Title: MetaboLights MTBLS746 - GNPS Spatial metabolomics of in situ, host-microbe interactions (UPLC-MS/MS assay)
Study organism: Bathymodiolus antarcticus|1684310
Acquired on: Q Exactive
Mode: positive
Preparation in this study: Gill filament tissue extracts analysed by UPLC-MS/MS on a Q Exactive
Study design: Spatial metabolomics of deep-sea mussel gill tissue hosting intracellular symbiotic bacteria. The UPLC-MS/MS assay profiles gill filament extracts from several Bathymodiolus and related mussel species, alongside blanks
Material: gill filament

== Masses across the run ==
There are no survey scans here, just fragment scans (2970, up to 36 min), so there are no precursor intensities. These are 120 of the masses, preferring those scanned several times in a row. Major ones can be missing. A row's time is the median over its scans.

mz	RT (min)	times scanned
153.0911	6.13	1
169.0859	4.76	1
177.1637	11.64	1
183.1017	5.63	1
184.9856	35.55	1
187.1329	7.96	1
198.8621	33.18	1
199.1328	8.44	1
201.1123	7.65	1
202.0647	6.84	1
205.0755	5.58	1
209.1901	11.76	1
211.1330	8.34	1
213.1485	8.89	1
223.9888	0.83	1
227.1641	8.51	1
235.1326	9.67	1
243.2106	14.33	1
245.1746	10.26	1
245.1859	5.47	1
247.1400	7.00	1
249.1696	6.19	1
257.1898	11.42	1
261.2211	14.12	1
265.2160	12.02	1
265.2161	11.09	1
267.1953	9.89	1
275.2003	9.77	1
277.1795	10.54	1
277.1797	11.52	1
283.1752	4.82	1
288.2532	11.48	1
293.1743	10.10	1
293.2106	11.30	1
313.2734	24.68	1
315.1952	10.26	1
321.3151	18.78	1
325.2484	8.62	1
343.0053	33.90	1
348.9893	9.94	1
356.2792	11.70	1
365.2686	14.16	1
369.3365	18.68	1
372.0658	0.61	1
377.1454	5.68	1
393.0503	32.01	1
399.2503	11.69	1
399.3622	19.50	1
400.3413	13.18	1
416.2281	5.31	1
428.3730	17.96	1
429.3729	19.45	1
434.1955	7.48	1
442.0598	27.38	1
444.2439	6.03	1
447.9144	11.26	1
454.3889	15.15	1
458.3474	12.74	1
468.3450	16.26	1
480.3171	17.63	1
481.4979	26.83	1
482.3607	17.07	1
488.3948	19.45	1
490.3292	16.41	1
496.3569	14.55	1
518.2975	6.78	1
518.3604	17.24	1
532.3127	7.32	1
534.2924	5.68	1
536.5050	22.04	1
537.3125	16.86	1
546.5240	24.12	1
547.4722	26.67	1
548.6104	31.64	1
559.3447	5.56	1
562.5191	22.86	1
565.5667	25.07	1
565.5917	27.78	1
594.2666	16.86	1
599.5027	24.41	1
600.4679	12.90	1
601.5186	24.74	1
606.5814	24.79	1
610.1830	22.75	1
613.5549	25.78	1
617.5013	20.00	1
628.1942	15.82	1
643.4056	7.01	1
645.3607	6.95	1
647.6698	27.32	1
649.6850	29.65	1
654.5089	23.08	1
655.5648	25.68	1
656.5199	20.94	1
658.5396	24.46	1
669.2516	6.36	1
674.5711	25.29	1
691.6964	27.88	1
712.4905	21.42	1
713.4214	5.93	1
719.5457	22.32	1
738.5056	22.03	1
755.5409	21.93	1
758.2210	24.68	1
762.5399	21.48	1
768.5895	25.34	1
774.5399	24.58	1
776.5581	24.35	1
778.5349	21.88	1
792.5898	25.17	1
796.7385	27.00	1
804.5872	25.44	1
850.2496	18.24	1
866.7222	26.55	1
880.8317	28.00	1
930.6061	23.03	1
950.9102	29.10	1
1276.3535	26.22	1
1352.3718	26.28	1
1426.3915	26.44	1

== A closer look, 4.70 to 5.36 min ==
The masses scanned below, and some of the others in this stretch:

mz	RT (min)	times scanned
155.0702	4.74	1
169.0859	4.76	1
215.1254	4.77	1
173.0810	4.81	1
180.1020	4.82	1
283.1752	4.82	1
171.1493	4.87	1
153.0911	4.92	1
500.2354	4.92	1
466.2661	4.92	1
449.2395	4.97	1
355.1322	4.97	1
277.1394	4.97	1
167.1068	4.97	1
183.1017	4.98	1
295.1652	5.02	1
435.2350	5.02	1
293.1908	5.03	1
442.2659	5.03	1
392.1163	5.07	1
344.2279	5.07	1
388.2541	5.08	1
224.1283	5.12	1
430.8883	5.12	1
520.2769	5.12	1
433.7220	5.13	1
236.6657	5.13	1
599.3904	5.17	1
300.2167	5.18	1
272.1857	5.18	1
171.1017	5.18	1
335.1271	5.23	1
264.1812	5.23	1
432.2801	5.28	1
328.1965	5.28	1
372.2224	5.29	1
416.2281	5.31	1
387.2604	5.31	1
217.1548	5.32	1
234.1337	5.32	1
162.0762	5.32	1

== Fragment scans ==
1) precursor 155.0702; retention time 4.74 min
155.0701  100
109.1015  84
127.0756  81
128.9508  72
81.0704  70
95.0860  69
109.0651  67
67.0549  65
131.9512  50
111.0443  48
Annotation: Ion formula probably C8H11O3+.
Peak assignments: 67.0549: C5H7+ (C3H4O3 lost) | 81.0704: C6H9+ (C2H2O3 lost) | 109.0651: C7H9O+ (CH2O2 lost) | 111.0443: C6H7O2+ (C2H4O lost) | 127.0756: C7H11O2+ (CO lost) | 155.0701: precursor

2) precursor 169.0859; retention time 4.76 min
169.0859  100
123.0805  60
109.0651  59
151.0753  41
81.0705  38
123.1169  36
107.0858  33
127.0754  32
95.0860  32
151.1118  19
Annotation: Composition C9H13O3+; not identified further.
Peak assignments: 81.0705: C6H9+ (C3H4O3 lost) | 95.0860: C7H11+ (C2H2O3 lost) | 107.0858: C8H11+ (CH2O3 lost) | 109.0651: C7H9O+ (C2H4O2 lost) | 123.0805: C8H11O+ (CH2O2 lost) | 127.0754: C7H11O2+ (C2H2O lost) | 151.0753: C9H11O2+ (H2O lost) | 169.0859: precursor
Candidates for C9H12O3 [M+H]+, with the chance of each: 3-methyl-2-(3-oxobutyl)-2H-furan-5-one, CC(=O)CCC1OC(=O)C=C1C, p=0.18 | Epoxyoxophorone, CC1(C)CC(=O)C2OC2(C)C1=O, p=0.04 | 2-(3-oxobutyl)cyclopentane-1,3-dione, CC(=O)CCC1C(=O)CCC1=O, p=0.03 | CC(=O)CCC1=C(C)COC1=O (in silico), p=0.03 | none of these, p=0.72

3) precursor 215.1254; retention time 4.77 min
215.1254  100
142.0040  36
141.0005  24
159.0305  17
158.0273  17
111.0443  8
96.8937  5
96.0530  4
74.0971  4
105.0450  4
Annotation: Ion formula probably C9H20NaO4+. This ion alone may not settle the call.

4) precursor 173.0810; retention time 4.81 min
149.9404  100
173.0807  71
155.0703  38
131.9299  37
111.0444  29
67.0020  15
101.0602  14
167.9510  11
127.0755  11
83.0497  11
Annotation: Neutral losses: H2O to 155.0703, CH2O2 to 127.0755. Small ions: 155.0703 C8H11O3+, 127.0755 C7H11O2+, 111.0444 C6H7O2+, 101.0602 C5H9O2+, 83.0497 C5H7O+. No confident formula. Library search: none.

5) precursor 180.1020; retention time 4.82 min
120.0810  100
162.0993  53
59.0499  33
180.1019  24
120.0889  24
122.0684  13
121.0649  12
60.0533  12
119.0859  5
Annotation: Likely formula C10H13NO2 ([M+H]+, ion C10H14NO2+).
Peak assignments: 59.0499: C3H7O+ | 119.0859: C9H11+ (CH3NO2 lost) | 120.0810: C8H10N+ (C2H4O2 lost) | 121.0649: C8H9O+ (C2H5NO lost) | 180.1019: precursor
Candidates for C10H13NO2 [M+H]+, with the chance of each: Methyl l-phenylalaninate, COC(=O)C(N)Cc1ccccc1, p=0.33 | none of these, p=0.67

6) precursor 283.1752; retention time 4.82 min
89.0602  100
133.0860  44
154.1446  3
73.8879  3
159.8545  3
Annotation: Tentatively Hexaethylene glycol, OCCOCCOCCOCCOCCOCCO (C12H26O7, [M+H]+). Class: Organooxygen compounds.
Peak assignments: 89.0602: C4H9O2+ | 133.0860: C6H13O3+
Candidates for C12H26O7 [M+H]+, with the chance of each: Hexaethylene glycol, OCCOCCOCCOCCOCCOCCO, p=0.64 | none of these, p=0.36

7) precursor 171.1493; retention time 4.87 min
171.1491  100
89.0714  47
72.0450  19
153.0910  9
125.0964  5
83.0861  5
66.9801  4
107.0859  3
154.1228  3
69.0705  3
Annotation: [M+H]+ of C9H18N2O; a weak lead is 3-Cyclohexyl-1,1-dimethylurea, CN(C)C(=O)NC1CCCCC1 or something close to it.
Peak assignments: 69.0705: C5H9+ | 72.0450: C3H6NO+ (C6H13N lost) | 83.0861: C6H11+ (C3H8N2O lost) | 89.0714: C3H9N2O+ (C6H10 lost) | 107.0859: C8H11+ | 125.0964: C8H13O+ (CH6N2 lost) | 154.1228: C9H16NO+ (NH3 lost) | 171.1491: precursor
Candidates for C9H18N2O [M+H]+, with the chance of each: 3-Cyclohexyl-1,1-dimethylurea, CN(C)C(=O)NC1CCCCC1, p=0.31 | none of these, p=0.69

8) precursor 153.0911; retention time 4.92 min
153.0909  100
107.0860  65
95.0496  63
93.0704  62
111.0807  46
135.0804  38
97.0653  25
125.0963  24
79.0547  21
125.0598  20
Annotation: Composition C9H13O2+; not identified further.
Peak assignments: 79.0547: C6H7+ (C3H6O2 lost) | 93.0704: C7H9+ (C2H4O2 lost) | 95.0496: C6H7O+ (C3H6O lost) | 97.0653: C6H9O+ (C3H4O lost) | 107.0860: C8H11+ (CH2O2 lost) | 111.0807: C7H11O+ (C2H2O lost) | 125.0598: C7H9O2+ (C2H4 lost) | 125.0963: C8H13O+ (CO lost) | 135.0804: C9H11O+ (H2O lost) | 153.0909: precursor

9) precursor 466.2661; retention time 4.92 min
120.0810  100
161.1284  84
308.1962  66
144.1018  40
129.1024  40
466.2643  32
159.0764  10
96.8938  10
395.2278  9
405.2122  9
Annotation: Ion formula probably C22H36N5O6+.
Peak assignments: 120.0810: C8H10N+ | 129.1024: C6H13N2O+ | 144.1018: C7H14NO2+ | 159.0764: C6H11N2O3+ | 161.1284: C7H17N2O2+ | 466.2643: precursor

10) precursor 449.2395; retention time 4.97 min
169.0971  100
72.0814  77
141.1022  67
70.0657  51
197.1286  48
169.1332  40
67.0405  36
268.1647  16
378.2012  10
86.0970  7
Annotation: Likely formula C22H32N4O6 ([M+H]+, ion C22H33N4O6+). Class: Polypeptides.
Peak assignments: 70.0657: C4H8N+ | 72.0814: C4H10N+ | 86.0970: C5H12N+ | 141.1022: C7H13N2O+ | 169.0971: C8H13N2O2+ | 169.1332: C9H17N2O+ | 197.1286: C10H17N2O2+
Candidates for C22H32N4O6 [M+H]+, with the chance of each: CC(N)C(=O)N1CCCC1C(=O)NC(C(=O)NC(Cc1ccc(O)cc1)C(=O)O)C(C)C (in silico), p=0.21 | none of these, p=0.79

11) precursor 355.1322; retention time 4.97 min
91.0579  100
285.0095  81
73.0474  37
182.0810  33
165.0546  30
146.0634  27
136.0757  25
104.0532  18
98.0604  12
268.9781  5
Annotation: [M+H]+ of C16H22N2O5S; a weak lead is N-acetyl-methionyl-tyrosine, CSCCC(NC(C)=O)C(=O)NC(Cc1ccc(O)cc1)C(=O)O or something close to it. Class: Carboxylic acids and derivatives.
Peak assignments: 91.0579: C4H11S+ | 98.0604: C5H8NO+ | 104.0532: C4H10NS+ | 136.0757: C8H10NO+ | 146.0634: C6H12NOS+ | 165.0546: C9H9O3+ | 182.0810: C9H12NO3+
Candidates for C16H22N2O5S [M+H]+, with the chance of each: N-acetyl-methionyl-tyrosine, CSCCC(NC(C)=O)C(=O)NC(Cc1ccc(O)cc1)C(=O)O, p=0.41 | none of these, p=0.59

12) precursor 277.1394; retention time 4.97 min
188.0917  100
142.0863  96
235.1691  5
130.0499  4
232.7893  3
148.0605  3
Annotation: Composition C11H21N2O6+; not identified further. Class: Carboxylic acids and derivatives.
Peak assignments: 130.0499: C5H8NO3+ | 142.0863: C7H12NO2+ | 188.0917: C8H14NO4+ (C3H7NO2 lost)

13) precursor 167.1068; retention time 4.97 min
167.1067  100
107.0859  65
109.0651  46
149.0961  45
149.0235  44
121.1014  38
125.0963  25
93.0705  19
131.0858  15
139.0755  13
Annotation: Composition C10H15O2+; not identified further.
Peak assignments: 93.0705: C7H9+ (C3H6O2 lost) | 107.0859: C8H11+ (C2H4O2 lost) | 109.0651: C7H9O+ (C3H6O lost) | 121.1014: C9H13+ (CH2O2 lost) | 125.0963: C8H13O+ (C2H2O lost) | 131.0858: C10H11+ (2 H2O lost) | 139.0755: C8H11O2+ (C2H4 lost) | 149.0961: C10H13O+ (H2O lost) | 167.1067: precursor

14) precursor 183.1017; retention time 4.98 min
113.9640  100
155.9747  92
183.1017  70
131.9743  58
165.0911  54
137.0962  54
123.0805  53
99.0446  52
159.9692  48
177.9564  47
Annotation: Likely formula C10H14O3 ([M+H]+, ion C10H15O3+).

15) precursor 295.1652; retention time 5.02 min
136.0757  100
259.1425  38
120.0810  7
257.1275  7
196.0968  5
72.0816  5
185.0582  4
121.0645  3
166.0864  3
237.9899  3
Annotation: Likely formula C15H22N2O4 ([M+H]+, ion C15H23N2O4+). Class: Carboxylic acids and derivatives.
Peak assignments: 72.0816: C4H10N+ | 120.0810: C8H10N+ | 136.0757: C8H10NO+ | 196.0968: C10H14NO3+ (C5H9NO lost)

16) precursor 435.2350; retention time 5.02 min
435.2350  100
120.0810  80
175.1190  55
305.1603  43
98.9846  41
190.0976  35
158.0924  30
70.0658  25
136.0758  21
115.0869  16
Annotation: Small ions: 158.0924 C6H12N3O2+, 136.0758 C8H10NO+, 120.0810 C8H10N+, 115.0869 C5H11N2O+. No confident formula. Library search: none.

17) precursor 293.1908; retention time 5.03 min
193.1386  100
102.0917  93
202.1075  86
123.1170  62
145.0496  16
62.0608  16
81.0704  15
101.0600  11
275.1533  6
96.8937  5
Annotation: Small ions: 123.1170 C9H15+, 102.0917 C5H12NO+, 101.0600 C5H9O2+, 81.0704 C6H9+. No confident formula. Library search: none.

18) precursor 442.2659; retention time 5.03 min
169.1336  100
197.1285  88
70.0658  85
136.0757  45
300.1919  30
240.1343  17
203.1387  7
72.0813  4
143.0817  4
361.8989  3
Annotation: Likely formula C20H35N5O6 ([M+H]+, ion C20H36N5O6+). Class: Polypeptides.
Peak assignments: 70.0658: C4H8N+ | 72.0813: C4H10N+ | 136.0757: C8H10NO+ | 143.0817: C6H11N2O2+ | 169.1336: C9H17N2O+ | 197.1285: C10H17N2O2+ | 203.1387: C9H19N2O3+ | 240.1343: C11H18N3O3+ | 300.1919: C14H26N3O4+

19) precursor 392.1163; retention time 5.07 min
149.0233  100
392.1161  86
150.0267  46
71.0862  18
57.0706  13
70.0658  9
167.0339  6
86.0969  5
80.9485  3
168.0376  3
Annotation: Small ions: 149.0233 C8H5O3+, 71.0862 C5H11+, 70.0658 C4H8N+. No confident formula. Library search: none.

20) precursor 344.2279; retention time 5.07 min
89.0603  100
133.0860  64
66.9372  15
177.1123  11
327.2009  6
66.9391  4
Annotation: Tentatively heptaethylene glycol, OCCOCCOCCOCCOCCOCCOCCO (C14H30O8, [M+NH4]+). Class: Organooxygen compounds.
Peak assignments: 89.0603: C4H9O2+ | 133.0860: C6H13O3+ | 177.1123: C8H17O4+
Candidates for C14H30O8 [M+NH4]+, with the chance of each: heptaethylene glycol, OCCOCCOCCOCCOCCOCCOCCO, p=0.65 | none of these, p=0.35

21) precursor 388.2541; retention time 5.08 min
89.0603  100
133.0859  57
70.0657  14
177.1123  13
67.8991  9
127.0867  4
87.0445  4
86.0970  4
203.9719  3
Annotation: Tentatively Octaethylene glycol, OCCOCCOCCOCCOCCOCCOCCOCCO (C16H34O9, [M+NH4]+). Class: Organooxygen compounds.
Peak assignments: 89.0603: C4H9O2+ | 133.0859: C6H13O3+ | 177.1123: C8H17O4+
Candidates for C16H34O9 [M+NH4]+, with the chance of each: Octaethylene glycol, OCCOCCOCCOCCOCCOCCOCCOCCO, p=0.69 | none of these, p=0.31

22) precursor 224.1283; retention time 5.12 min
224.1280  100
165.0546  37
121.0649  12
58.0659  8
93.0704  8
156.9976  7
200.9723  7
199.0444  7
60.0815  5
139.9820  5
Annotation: Composition C12H18NO3+; not identified further.
Peak assignments: 58.0659: C3H8N+ | 60.0815: C3H10N+ | 93.0704: C7H9+ | 121.0649: C8H9O+ | 165.0546: C9H9O3+ (C3H9N lost) | 224.1280: precursor

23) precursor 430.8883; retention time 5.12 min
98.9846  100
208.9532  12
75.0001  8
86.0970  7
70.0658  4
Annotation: Likely inorganic or metal-containing ion.

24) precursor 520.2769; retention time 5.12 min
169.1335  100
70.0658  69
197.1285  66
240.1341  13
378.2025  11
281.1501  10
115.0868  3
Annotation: Small ions: 169.1335 C9H17N2O+, 70.0658 C4H8N+. No confident formula. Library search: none.

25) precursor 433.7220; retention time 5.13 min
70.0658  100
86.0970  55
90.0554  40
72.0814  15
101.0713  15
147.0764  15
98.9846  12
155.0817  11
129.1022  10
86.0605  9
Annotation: Small ions: 155.0817 C7H11N2O2+, 147.0764 C5H11N2O3+, 129.1022 C6H13N2O+, 101.0713 C4H9N2O+, 90.0554 C3H8NO2+, 86.0970 C5H12N+, 86.0605 C4H8NO+, 72.0814 C4H10N+, 70.0658 C4H8N+. No confident formula. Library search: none.

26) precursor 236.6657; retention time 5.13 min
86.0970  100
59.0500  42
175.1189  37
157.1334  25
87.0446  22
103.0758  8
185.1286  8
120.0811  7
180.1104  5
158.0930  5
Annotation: No confident formula. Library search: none.

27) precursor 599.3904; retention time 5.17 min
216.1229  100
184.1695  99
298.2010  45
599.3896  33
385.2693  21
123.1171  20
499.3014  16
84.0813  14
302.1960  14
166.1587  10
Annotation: Small ions: 123.1171 C9H15+, 84.0813 C5H10N+. No confident formula. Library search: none.

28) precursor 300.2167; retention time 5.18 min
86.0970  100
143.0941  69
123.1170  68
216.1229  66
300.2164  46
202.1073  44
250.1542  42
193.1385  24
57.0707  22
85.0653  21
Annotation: Ion formula probably C16H30NO4+.
Peak assignments: 57.0707: C4H9+ | 85.0653: C5H9O+ | 86.0970: C5H12N+ | 123.1170: C9H15+ | 202.1073: C9H16NO4+ (C7H14 lost) | 216.1229: C10H18NO4+ (C6H12 lost) | 300.2164: precursor
Candidates for C16H29NO4 [M+H]+, with the chance of each: CC(=O)CCC(=O)OC1CC(C)(C)N(CCO)C(C)(C)C1, p=0.04 | CCN1C(C)(C)CC(OC(=O)CCCC(=O)O)CC1(C)C (in silico), p=0.04 | CCN1C(C)(C)CC(OC(=O)CCC(=O)OC)CC1(C)C, p=0.03 | none of these, p=0.89

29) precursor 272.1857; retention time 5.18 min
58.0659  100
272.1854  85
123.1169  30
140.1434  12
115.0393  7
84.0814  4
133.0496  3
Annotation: Likely formula C14H25NO4 ([M+H]+, ion C14H26NO4+). Class: Fatty Acyls.
Peak assignments: 58.0659: C3H8N+ | 115.0393: C5H7O3+ | 123.1169: C9H15+ | 140.1434: C9H18N+ | 272.1854: precursor
Candidates for C14H25NO4 [M+H]+, with the chance of each: COC(=O)CCC(=O)OC1CC(C)(C)NC(C)(C)C1, p=0.25 | CC1(C)CC(OC(=O)CCCC(=O)O)CC(C)(C)N1, p=0.23 | CC(CC(=O)OC1CC(C)(C)NC(C)(C)C1)C(=O)O, p=0.04 | none of these, p=0.48

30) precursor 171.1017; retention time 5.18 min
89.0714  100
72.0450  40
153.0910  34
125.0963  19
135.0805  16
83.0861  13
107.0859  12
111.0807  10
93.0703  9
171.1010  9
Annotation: Likely formula C9H14O3 ([M+H]+, ion C9H15O3+).

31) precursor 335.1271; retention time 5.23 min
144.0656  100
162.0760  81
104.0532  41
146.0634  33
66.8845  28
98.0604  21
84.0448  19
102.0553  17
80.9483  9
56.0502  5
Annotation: Likely formula C13H22N2O6S ([M+H]+, ion C13H23N2O6S+). Class: Carboxylic acids and derivatives.
Peak assignments: 56.0502: C3H6N+ | 84.0448: C4H6NO+ | 98.0604: C5H8NO+ | 102.0553: C4H8NO2+ | 104.0532: C4H10NS+ | 144.0656: C6H10NO3+ | 146.0634: C6H12NOS+ | 162.0760: C6H12NO4+
Candidates for C13H22N2O6S [M+H]+, with the chance of each: COC(=O)C(CCC(=O)O)NC(=O)C(CCSC)NC(C)=O (in silico), p=0.20 | none of these, p=0.80

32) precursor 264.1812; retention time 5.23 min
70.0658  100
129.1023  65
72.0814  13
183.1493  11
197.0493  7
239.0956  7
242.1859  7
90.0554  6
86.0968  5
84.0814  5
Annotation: Small ions: 129.1023 C6H13N2O+, 90.0554 C3H8NO2+, 72.0814 C4H10N+, 70.0658 C4H8N+. Tentative formulas, best first: C13H22N5O+ 0.12. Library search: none.

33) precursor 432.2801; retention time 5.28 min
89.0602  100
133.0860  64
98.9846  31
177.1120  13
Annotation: Tentatively Nonaethylene glycol, OCCOCCOCCOCCOCCOCCOCCOCCOCCO (C18H38O10, [M+NH4]+). Class: Organooxygen compounds.
Peak assignments: 89.0602: C4H9O2+ | 133.0860: C6H13O3+ | 177.1120: C8H17O4+
Candidates for C18H38O10 [M+NH4]+, with the chance of each: Nonaethylene glycol, OCCOCCOCCOCCOCCOCCOCCOCCOCCO, p=0.56 | none of these, p=0.44

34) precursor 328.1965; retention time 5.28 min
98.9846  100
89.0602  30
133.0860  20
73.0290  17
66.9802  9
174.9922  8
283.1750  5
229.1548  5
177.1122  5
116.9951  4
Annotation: Composition C13H30NO8+; not identified further. Much of the strong signal is not assigned to this ion.

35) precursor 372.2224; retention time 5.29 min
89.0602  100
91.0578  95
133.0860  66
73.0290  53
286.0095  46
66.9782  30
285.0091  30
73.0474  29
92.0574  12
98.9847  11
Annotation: Small ions: 133.0860 C6H13O3+, 89.0602 C4H9O2+, 73.0290 C3H5O2+. No confident formula. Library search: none.

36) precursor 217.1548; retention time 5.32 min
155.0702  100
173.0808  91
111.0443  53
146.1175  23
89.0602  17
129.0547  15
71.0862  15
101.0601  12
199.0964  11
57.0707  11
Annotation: Ion formula probably C10H21N2O3+. The call may need more than this one scan.

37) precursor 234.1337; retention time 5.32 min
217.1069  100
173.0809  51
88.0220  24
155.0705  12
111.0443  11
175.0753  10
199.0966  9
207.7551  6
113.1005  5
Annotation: Likely Lactone G (AA-DEG), O=C1CCCCC(=O)OCCOCCO1 or a close isomer (C10H16O5, [M+NH4]+).
Peak assignments: 111.0443: C6H7O2+ | 155.0705: C8H11O3+ | 173.0809: C8H13O4+ (C2H7NO lost) | 199.0966: C10H15O4+ (H2O + NH3 lost) | 217.1069: C10H17O5+ (NH3 lost)
Candidates for C10H16O5 [M+NH4]+, with the chance of each: Lactone G (AA-DEG), O=C1CCCCC(=O)OCCOCCO1, p=0.41 | none of these, p=0.59

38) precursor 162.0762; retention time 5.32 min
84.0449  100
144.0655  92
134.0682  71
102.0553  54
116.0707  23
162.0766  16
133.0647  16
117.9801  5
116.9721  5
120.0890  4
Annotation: Tentatively methyl glutamate, COC(=O)C(N)CCC(=O)O (C6H11NO4, [M+H]+). Class: Carboxylic acids and derivatives.
Peak assignments: 84.0449: C4H6NO+ (C2H6O3 lost) | 102.0553: C4H8NO2+ (C2H4O2 lost) | 116.0707: C5H10NO2+ (CH2O2 lost) | 144.0655: C6H10NO3+ (H2O lost) | 162.0766: precursor
Candidates for C6H11NO4 [M+H]+, with the chance of each: methyl glutamate, COC(=O)C(N)CCC(=O)O, p=0.57 | none of these, p=0.43

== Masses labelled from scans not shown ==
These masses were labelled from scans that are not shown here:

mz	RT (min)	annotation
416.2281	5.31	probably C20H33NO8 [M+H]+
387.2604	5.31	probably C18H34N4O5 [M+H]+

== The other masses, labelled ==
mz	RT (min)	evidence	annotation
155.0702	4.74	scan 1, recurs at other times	tentatively C8H11O3+ (perhaps background, or a peak's tail)
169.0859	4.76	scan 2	C9H13O3+
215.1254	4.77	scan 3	tentatively C9H20NaO4+
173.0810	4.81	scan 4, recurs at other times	unknown (perhaps background, or a peak's tail)
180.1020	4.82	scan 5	probably C10H13NO2 [M+H]+
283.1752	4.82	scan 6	tentatively Hexaethylene glycol, C12H26O7 [M+H]+, usually a lab contaminant
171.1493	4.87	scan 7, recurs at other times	tentatively 3-Cyclohexyl-1,1-dimethylurea or an isomer, C9H18N2O [M+H]+ (perhaps background, or a peak's tail)
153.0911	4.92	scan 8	C9H13O2+
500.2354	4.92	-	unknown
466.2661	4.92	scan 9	tentatively C22H36N5O6+
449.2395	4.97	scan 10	probably C22H32N4O6 [M+H]+
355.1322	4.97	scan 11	tentatively N-acetyl-methionyl-tyrosine or an isomer, C16H22N2O5S [M+H]+
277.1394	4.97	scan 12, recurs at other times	C11H21N2O6+ (perhaps background, or a peak's tail)
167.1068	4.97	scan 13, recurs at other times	C10H15O2+ (perhaps background, or a peak's tail)
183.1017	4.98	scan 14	probably C10H14O3 [M+H]+
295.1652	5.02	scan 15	probably C15H22N2O4 [M+H]+
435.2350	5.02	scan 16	unknown
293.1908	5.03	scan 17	unknown
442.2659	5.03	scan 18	probably C20H35N5O6 [M+H]+
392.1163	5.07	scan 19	unknown
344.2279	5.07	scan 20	tentatively heptaethylene glycol, C14H30O8 [M+NH4]+, usually a lab contaminant
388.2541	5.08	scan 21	tentatively Octaethylene glycol, C16H34O9 [M+NH4]+, usually a lab contaminant
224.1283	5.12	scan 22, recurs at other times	C12H18NO3+ (perhaps background, or a peak's tail)
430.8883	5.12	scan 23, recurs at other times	probably an inorganic or metal-containing ion (perhaps background, or a peak's tail)
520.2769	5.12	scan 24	unknown
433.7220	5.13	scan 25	unknown
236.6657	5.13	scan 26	unknown
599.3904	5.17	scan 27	unknown
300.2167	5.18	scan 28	tentatively C16H30NO4+
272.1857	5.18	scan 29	probably C14H25NO4 [M+H]+
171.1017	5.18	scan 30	probably C9H14O3 [M+H]+
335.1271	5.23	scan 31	probably C13H22N2O6S [M+H]+
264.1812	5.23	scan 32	unknown
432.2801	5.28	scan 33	tentatively Nonaethylene glycol, C18H38O10 [M+NH4]+, usually a lab contaminant
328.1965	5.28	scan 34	probably C13H30NO8+ (the spectrum may be mixed)
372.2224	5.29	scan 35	unknown
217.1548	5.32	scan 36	tentatively C10H21N2O3+
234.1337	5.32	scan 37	likely Lactone G (AA-DEG) or an isomer, C10H16O5 [M+NH4]+, usually a lab contaminant
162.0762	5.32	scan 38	tentatively methyl glutamate, C6H11NO4 [M+H]+